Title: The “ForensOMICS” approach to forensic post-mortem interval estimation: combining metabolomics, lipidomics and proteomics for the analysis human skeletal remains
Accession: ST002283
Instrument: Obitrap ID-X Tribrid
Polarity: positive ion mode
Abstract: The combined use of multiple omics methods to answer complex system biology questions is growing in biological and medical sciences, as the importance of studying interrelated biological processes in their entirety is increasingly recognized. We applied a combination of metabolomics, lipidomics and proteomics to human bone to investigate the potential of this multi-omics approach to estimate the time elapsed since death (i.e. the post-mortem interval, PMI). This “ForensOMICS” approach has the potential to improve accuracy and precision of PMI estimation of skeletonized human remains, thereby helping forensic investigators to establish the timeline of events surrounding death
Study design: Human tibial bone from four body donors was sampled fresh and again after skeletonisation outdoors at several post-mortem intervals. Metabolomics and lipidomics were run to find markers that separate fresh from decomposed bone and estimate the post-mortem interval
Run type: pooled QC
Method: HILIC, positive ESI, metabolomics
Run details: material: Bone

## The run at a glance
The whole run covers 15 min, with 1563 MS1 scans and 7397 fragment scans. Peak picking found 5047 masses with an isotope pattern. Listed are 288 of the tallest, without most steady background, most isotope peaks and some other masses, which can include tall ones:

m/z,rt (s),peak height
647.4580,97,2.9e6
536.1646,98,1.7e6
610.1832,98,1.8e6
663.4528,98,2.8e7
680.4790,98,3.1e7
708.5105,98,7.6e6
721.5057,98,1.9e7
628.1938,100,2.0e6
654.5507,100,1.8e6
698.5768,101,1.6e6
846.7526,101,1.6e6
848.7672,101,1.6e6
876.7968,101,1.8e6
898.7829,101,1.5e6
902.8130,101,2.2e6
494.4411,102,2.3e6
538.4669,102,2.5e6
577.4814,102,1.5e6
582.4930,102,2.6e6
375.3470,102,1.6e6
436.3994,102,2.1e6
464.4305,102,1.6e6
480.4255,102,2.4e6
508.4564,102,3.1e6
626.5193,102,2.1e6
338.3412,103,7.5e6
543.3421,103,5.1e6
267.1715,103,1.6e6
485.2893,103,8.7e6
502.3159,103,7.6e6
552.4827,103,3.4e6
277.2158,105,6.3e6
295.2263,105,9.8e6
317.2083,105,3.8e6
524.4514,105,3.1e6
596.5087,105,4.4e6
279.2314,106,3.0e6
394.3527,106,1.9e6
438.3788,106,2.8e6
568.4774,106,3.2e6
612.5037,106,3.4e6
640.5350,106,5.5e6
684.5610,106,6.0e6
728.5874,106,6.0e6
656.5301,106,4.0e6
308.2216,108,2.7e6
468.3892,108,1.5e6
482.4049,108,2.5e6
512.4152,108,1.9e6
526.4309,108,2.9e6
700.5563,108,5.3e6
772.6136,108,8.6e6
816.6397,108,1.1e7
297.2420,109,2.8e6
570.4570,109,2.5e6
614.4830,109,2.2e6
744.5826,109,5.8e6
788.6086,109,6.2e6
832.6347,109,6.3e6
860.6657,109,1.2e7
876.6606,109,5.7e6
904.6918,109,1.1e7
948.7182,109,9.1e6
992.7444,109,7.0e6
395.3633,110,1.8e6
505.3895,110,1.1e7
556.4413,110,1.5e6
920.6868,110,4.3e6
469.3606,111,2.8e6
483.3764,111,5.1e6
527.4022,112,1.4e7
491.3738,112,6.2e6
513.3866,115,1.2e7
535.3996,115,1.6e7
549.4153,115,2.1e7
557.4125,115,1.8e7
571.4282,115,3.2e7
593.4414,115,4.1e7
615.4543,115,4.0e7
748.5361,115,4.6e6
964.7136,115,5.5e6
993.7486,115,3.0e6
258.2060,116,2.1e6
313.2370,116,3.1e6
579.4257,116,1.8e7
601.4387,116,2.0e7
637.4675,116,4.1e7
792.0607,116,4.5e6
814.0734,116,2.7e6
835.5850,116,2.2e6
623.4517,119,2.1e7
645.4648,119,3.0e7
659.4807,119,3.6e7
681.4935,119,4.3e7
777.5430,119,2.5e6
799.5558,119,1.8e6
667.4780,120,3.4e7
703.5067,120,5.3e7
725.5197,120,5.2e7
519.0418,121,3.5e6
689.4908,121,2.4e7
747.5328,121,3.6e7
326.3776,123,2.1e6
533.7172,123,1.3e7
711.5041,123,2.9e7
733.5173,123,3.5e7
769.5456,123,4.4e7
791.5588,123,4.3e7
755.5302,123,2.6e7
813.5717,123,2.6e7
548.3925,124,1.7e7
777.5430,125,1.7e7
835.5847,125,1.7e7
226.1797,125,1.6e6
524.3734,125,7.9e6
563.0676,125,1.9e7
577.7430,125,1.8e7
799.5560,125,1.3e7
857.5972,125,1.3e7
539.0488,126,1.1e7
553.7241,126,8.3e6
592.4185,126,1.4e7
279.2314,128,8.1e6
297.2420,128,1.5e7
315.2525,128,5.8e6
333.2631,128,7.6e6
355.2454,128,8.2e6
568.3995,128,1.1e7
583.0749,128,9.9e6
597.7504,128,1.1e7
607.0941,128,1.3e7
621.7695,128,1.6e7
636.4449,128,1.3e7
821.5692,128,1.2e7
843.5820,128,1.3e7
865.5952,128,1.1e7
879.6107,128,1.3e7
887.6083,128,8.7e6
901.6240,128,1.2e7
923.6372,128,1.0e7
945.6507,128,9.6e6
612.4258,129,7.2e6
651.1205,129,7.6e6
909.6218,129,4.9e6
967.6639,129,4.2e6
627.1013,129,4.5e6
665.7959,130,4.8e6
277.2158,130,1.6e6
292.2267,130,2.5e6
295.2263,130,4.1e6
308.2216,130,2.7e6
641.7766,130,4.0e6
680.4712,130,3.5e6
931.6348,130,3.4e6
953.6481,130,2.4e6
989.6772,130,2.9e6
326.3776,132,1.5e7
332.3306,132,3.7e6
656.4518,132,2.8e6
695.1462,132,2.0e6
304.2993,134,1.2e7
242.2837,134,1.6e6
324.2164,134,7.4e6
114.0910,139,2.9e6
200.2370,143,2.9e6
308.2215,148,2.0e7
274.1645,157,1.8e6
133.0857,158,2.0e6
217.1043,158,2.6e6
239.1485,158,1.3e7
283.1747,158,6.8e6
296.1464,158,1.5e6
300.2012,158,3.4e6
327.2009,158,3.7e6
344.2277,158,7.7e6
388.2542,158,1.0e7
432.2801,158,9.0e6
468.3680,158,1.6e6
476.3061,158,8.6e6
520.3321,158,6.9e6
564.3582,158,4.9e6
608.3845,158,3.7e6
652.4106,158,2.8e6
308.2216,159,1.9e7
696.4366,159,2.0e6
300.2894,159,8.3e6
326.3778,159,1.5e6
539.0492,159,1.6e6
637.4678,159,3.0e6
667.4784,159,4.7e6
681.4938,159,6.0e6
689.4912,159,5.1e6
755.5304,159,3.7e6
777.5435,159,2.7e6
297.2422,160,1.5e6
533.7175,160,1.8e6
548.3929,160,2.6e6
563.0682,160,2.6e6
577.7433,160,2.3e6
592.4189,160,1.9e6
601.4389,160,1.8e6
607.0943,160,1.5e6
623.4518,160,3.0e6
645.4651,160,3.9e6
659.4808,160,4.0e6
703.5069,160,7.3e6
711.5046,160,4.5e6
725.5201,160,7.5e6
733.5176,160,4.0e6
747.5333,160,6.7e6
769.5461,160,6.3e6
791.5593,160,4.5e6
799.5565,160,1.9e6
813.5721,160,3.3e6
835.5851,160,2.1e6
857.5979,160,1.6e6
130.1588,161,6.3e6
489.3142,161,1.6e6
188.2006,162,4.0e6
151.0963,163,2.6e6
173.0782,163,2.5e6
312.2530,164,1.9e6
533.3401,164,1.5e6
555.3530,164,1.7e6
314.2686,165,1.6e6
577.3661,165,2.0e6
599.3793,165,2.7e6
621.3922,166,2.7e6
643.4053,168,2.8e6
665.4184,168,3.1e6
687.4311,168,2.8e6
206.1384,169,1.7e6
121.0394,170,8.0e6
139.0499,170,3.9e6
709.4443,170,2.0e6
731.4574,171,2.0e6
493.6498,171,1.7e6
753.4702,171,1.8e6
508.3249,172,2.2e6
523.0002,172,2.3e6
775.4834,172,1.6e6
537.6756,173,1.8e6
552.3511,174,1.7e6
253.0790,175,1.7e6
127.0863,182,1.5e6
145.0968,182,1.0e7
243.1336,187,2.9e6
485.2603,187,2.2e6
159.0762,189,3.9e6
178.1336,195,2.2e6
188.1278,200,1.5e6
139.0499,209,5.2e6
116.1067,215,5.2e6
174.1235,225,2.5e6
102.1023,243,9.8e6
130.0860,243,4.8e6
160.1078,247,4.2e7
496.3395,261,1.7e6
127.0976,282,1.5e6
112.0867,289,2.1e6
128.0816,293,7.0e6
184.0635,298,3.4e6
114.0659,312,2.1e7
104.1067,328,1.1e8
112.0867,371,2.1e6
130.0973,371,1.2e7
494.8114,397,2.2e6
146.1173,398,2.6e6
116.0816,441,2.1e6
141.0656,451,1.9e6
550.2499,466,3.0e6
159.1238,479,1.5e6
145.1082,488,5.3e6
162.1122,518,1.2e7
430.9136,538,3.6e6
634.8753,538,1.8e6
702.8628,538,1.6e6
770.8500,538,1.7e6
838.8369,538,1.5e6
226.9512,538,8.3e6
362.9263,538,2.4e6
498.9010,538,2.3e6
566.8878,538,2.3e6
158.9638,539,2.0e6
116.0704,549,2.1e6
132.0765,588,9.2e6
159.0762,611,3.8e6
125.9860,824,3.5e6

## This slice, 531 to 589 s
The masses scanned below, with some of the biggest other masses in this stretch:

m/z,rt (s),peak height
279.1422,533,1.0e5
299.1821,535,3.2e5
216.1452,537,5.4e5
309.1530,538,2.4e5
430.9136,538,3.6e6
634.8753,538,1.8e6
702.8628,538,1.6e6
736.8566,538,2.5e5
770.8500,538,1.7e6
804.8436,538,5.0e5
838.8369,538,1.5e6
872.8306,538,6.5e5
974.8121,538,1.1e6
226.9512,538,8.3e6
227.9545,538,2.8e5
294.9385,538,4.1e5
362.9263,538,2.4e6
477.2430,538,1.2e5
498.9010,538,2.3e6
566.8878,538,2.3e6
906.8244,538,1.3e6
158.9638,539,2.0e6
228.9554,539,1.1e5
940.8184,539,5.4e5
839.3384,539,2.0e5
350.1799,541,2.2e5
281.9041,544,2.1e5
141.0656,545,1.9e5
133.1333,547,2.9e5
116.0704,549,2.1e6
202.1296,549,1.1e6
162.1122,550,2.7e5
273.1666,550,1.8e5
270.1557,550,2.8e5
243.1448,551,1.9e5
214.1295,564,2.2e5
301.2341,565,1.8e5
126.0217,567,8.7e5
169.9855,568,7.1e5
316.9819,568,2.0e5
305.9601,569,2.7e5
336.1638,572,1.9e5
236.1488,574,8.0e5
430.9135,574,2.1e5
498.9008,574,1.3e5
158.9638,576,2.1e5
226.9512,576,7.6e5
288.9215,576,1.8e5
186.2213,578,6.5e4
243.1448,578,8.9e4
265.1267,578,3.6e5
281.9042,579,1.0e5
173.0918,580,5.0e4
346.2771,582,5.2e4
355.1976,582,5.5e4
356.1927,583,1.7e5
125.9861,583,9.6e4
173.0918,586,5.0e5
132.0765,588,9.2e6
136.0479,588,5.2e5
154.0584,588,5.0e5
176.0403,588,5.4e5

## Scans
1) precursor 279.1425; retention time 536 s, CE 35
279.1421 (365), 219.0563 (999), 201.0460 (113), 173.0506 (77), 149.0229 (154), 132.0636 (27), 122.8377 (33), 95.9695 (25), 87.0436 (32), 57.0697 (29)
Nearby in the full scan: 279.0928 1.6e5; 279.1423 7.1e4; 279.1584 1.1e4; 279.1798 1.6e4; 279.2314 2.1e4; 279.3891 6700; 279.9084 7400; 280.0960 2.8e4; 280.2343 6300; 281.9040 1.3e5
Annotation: Composition C11H20N4NaO3+; not identified further. Another ion of the same compound would help confirm this. The spectrum may be mixed.

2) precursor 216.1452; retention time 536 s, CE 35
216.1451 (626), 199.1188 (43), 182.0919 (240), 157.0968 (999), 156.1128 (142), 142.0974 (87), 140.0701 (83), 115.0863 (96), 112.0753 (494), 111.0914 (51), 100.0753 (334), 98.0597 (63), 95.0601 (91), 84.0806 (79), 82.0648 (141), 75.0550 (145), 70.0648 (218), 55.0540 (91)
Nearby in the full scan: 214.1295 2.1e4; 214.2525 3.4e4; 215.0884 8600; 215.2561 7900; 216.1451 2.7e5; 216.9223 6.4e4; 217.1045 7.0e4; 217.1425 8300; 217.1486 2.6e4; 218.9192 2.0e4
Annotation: [M+H]+ of C8H17N5O2, probably NC(=O)CNC(=O)CCCCN=C(N)N. Estimated probability 0.71.
Peak formulas, by exact mass:
55.0540 C4H7+
70.0648 C4H8N+
75.0550 C2H7N2O+
82.0648 C5H8N+
84.0806 C5H10N+
95.0601 C5H7N2+
98.0597 C5H8NO+
100.0753 C5H10NO+
111.0914 C6H11N2+
112.0753 C6H10NO+
115.0863 C5H11N2O+
142.0974 C6H12N3O+ from *C(=O)CCCCN=C(N)N
156.1128 C7H14N3O+
157.0968 C7H13N2O2+ from *CCCCC(=O)NCC(N)=O
199.1188 C8H15N4O2+
216.1451 C8H18N5O2+ precursor
Candidates for C8H17N5O2 [M+H]+, with the chance of each:
NC(=O)CNC(=O)CCCCN=C(N)N (71%)
NCC(=O)NC(C=O)CCCN=C(N)N (5%)
other (24%)

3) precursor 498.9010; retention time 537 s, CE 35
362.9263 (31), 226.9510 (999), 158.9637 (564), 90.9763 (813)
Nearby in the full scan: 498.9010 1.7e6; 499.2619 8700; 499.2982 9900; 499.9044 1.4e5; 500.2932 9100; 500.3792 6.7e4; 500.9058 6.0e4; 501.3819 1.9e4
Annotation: Reads as salt cluster ion. Estimated probability 0.96.

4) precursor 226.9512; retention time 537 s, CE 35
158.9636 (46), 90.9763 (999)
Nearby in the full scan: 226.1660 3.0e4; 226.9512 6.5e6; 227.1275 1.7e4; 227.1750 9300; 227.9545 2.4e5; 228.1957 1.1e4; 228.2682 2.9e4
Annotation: Reads as salt cluster ion. Estimated probability 0.97.

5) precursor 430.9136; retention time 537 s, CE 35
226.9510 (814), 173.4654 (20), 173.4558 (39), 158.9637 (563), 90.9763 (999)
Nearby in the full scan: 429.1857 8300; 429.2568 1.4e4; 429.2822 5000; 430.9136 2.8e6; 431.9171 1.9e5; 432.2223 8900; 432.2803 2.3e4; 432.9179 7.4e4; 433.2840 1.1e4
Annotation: Reads as salt cluster ion. Estimated probability 0.84.

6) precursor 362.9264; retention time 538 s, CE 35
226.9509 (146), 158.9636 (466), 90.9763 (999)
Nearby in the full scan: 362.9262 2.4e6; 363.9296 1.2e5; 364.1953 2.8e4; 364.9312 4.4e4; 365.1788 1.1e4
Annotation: Reads as salt cluster ion. Estimated probability 0.94.

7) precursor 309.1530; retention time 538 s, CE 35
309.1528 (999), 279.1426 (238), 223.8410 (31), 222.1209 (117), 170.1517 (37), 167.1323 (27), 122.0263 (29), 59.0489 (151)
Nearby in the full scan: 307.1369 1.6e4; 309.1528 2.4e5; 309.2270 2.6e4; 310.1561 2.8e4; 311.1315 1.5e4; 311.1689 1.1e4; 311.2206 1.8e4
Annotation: Likely formula C12H22N4O4 ([M+Na]+, ion C12H22N4NaO4+). A better scan would help confirm this. Estimated probability 0.79.
Peak formulas, by exact mass:
59.0489 C3H7O+
222.1209 C9H17N3NaO2+
279.1426 C11H20N4NaO3+
309.1528 C12H22N4NaO4+ precursor

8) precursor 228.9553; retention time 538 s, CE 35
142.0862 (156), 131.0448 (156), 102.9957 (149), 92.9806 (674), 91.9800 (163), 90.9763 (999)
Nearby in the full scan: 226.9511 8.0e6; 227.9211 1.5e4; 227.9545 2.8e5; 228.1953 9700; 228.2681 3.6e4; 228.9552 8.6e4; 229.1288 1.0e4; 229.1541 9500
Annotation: Reads as inorganic or metal-containing ion. A better scan would help confirm this. Estimated probability 0.78.

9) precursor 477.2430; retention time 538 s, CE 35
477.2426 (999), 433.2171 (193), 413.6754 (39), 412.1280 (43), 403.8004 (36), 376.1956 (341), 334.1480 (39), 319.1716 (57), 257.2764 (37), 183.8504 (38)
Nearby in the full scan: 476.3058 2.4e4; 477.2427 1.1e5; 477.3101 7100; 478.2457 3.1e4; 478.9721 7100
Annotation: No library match. Ranked ion formulas (unconfirmed): C21H37N2O10+, score 0.23.

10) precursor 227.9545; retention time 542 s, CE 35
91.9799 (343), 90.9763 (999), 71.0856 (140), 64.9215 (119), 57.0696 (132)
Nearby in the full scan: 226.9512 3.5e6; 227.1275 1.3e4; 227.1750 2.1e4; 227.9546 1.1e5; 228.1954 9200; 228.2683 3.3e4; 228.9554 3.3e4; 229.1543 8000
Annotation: Reads as inorganic or metal-containing ion. A better scan would help confirm this. Estimated probability 0.78.

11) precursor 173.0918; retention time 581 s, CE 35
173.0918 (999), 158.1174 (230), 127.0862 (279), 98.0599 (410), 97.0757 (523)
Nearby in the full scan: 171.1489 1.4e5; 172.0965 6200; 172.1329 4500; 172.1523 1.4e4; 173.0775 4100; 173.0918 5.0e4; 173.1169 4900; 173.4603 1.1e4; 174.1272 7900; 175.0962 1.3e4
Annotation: Likely formula C7H12N2O3 ([M+H]+, ion C7H13N2O3+). Estimated probability 0.78.
Peak formulas, by exact mass:
97.0757 C5H9N2+
98.0599 C5H8NO+
127.0862 C6H11N2O+
173.0918 C7H13N2O3+ precursor
Candidates for C7H12N2O3 [M+H]+, with the chance of each:
O=C1COC2CCN(O)CC2N1 (14%)
2-[(6-amino-2,3,4,5-tetrahydropyridin-5-yl)oxy]acetic acid, NC1=NCCCC1OCC(=O)O (8%)
other (78%)

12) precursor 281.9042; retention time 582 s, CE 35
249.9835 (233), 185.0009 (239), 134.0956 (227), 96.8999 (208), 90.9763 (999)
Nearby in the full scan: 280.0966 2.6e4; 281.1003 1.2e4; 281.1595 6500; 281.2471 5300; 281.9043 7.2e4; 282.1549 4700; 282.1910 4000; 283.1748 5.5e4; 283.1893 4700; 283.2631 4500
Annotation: Reads as inorganic or metal-containing ion. Estimated probability 0.65.

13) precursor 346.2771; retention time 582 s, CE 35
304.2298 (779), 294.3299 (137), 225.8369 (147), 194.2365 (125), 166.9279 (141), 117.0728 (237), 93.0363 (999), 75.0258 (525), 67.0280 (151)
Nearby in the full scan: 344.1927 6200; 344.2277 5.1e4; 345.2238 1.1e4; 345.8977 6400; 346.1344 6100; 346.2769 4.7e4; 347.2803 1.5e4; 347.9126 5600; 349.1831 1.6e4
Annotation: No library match. Ranked ion formulas (unconfirmed): C19H40NO2S+, score 0.56. Top candidate: [M+H]+ of C19H39NO2S. Assuming C19H40NO2S+: assigned product ions: 304.2298 C16H34NO2S+, 117.0728 C6H13S+, 93.0363 C3H9OS+, 75.0258 C3H7S+. Neutral losses: C3H6 to 304.2298.

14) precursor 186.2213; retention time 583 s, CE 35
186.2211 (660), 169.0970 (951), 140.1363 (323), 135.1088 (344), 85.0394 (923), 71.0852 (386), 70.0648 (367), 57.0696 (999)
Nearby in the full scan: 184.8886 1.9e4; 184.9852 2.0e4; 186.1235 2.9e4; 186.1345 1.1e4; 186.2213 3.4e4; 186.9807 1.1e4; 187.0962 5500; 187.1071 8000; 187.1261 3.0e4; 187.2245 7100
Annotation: Ion formula probably C12H28N+. Some main peaks are unassigned, so the spectrum may be mixed. The spectrum may be mixed.

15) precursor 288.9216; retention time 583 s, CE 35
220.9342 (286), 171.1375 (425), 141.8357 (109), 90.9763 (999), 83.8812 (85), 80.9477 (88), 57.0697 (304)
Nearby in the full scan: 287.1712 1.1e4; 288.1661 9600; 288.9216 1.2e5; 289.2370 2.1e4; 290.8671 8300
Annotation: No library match. No confident formula.

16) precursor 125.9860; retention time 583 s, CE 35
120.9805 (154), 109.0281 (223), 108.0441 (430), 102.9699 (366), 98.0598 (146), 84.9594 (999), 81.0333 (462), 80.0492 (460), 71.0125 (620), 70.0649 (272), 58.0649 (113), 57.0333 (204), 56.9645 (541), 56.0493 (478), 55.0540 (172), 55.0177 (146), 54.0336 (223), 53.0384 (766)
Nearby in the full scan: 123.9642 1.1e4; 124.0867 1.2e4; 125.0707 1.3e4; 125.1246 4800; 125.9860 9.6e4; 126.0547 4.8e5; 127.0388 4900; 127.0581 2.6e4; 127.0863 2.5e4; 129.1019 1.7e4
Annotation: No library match. No confident formula. The spectrum may be mixed.

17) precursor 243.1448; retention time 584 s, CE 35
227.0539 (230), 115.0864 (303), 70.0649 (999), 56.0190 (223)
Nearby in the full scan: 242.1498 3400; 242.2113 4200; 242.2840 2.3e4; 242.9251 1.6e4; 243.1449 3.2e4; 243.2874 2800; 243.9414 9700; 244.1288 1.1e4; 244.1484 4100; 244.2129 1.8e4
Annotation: Ion formula probably C10H19N4O3+. Estimated probability 0.62. Likely class: Carboxylic acids and derivatives.
Peak formulas, by exact mass:
70.0649 C4H8N+
115.0864 C5H11N2O+
Candidates for C10H18N4O3 [M+H]+, with the chance of each:
CC(NC(=O)C1CCCN1C(=O)CN)C(N)=O (in silico) (7%)
CC(NC(=O)CN)C(=O)N1CCCC1C(N)=O (6%)
other (87%)

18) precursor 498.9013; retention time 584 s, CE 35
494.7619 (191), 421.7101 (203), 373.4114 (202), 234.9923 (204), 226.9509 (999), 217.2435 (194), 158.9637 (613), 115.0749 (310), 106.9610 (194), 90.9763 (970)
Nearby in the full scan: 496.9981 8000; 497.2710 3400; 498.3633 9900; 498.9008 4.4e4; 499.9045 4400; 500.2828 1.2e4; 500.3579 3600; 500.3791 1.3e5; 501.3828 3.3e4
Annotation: Reads as salt cluster ion. Estimated probability 0.96.

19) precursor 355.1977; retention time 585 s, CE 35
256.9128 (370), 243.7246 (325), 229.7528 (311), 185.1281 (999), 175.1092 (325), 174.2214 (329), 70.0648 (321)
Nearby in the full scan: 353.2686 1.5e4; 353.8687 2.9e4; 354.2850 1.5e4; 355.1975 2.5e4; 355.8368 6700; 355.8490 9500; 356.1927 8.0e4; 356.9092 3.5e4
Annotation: Likely formula C16H26N4O5 ([M+H]+, ion C16H27N4O5+). Estimated probability 0.88. Likely class: Carboxylic acids and derivatives. A better scan would help confirm this.
Peak formulas, by exact mass:
70.0648 C4H8N+
175.1092 C10H13N3+•
185.1281 C9H17N2O2+
Candidates for C16H26N4O5 [M+H]+, with the chance of each:
O=C(NCC(=O)N1CCCC1C(=O)N1CCOCC1)C1CC(O)CN1 (in silico) (10%)
other (90%)

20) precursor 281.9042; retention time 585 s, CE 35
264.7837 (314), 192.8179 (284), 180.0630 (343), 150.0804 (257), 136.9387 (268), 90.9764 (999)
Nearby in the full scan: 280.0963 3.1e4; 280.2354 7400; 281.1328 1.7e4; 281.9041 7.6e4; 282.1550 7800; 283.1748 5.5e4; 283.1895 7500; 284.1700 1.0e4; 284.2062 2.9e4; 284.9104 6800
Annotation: Reads as inorganic or metal-containing ion. Estimated probability 0.65.

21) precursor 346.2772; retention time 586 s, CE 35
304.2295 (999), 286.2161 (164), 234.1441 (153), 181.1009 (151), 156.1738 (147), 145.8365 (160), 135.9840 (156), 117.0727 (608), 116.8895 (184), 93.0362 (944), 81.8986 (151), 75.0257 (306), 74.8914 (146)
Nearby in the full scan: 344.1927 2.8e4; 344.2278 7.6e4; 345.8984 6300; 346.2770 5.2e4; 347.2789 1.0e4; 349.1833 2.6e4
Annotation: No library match. Ranked ion formulas (unconfirmed): C19H40NO2S+, score 0.22. Neutral losses: C3H6 to 304.2295.

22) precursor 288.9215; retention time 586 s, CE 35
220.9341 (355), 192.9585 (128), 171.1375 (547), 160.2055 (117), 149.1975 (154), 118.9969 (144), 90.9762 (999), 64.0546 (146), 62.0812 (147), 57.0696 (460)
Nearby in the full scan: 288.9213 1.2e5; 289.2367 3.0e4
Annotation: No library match. No confident formula.

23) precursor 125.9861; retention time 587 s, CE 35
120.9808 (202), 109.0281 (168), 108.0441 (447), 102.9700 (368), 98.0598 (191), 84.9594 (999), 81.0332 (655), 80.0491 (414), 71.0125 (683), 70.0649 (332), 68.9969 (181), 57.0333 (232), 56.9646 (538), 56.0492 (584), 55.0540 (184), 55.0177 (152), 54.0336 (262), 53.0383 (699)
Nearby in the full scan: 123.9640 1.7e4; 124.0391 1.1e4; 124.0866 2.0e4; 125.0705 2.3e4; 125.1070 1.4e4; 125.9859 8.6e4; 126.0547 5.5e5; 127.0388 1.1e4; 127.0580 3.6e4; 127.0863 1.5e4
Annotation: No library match. No confident formula. The spectrum may be mixed.

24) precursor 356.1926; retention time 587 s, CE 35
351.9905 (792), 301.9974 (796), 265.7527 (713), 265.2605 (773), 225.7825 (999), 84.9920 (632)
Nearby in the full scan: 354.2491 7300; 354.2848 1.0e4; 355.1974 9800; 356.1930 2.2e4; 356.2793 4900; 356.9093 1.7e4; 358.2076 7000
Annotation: Composition C15H26N5O5+; not identified further. A better scan would help confirm this. Some main peaks are unassigned, so the spectrum may be mixed.

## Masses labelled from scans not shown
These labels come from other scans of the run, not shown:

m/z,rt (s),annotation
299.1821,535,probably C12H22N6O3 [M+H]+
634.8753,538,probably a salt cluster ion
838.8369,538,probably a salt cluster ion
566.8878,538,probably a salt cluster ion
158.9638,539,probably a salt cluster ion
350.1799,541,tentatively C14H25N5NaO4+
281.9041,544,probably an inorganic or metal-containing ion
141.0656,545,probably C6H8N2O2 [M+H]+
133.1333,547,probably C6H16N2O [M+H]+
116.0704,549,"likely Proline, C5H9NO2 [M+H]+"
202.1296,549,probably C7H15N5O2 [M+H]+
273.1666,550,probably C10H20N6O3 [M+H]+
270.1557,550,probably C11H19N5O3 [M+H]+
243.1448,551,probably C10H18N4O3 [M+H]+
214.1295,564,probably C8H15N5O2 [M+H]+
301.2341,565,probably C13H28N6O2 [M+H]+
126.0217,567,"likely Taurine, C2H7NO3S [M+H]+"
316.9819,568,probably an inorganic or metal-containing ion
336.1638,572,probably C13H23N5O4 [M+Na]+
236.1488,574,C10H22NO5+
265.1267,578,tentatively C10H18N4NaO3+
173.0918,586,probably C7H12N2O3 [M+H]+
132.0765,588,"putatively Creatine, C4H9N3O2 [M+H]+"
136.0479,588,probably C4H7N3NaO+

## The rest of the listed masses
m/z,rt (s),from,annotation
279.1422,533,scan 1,probably C11H20N4NaO3+ (the spectrum may be mixed)
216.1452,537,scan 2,"likely NC(=O)CNC(=O)CCCCN=C(N)N, C8H17N5O2 [M+H]+"
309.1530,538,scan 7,probably C12H22N4O4 [M+Na]+
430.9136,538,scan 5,probably a salt cluster ion
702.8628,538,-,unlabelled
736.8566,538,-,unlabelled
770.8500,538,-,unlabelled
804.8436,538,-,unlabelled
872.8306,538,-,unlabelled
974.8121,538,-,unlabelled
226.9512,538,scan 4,probably a salt cluster ion
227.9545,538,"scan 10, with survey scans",probably an isotope peak of 226.9512
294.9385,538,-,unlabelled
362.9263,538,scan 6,probably a salt cluster ion
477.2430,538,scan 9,unlabelled
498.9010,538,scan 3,probably a salt cluster ion
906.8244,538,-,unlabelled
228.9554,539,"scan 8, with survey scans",probably an isotope peak of 226.9512
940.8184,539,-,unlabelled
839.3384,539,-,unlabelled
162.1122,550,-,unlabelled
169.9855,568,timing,probably [M+2Na-H]+ of the molecule that gives 126.0217 (likely Taurine)
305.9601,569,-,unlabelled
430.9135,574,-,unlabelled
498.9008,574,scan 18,probably a salt cluster ion
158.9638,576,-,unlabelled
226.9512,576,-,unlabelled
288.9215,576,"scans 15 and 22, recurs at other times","unlabelled (perhaps background, or a peak's tail)"
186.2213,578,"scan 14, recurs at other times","tentatively C12H28N+ (the spectrum may be mixed) (perhaps background, or a peak's tail)"
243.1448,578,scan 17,tentatively C10H19N4O3+
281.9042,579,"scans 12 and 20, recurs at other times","probably an inorganic or metal-containing ion (perhaps background, or a peak's tail)"
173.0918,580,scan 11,probably C7H12N2O3 [M+H]+
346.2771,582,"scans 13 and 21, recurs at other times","unlabelled (perhaps background, or a peak's tail)"
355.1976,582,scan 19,probably C16H26N4O5 [M+H]+
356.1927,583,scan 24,probably C15H26N5O5+ (the spectrum may be mixed)
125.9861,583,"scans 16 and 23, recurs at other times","unlabelled (perhaps background, or a peak's tail)"
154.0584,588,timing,probably [M+Na]+ of the molecule that gives 132.0765 (putatively Creatine)
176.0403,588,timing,probably [M+2Na-H]+ of the molecule that gives 132.0765 (putatively Creatine)

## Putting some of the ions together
- At 567 s, 2 masses probably come from one molecule, likely Taurine (C2H7NO3S): 126.0217 [M+H]+ and 169.9855 [M+2Na-H]+.
- At 588 s, 3 masses probably come from one molecule, putatively Creatine (C4H9N3O2): 132.0765 [M+H]+, 154.0584 [M+Na]+ and 176.0403 [M+2Na-H]+.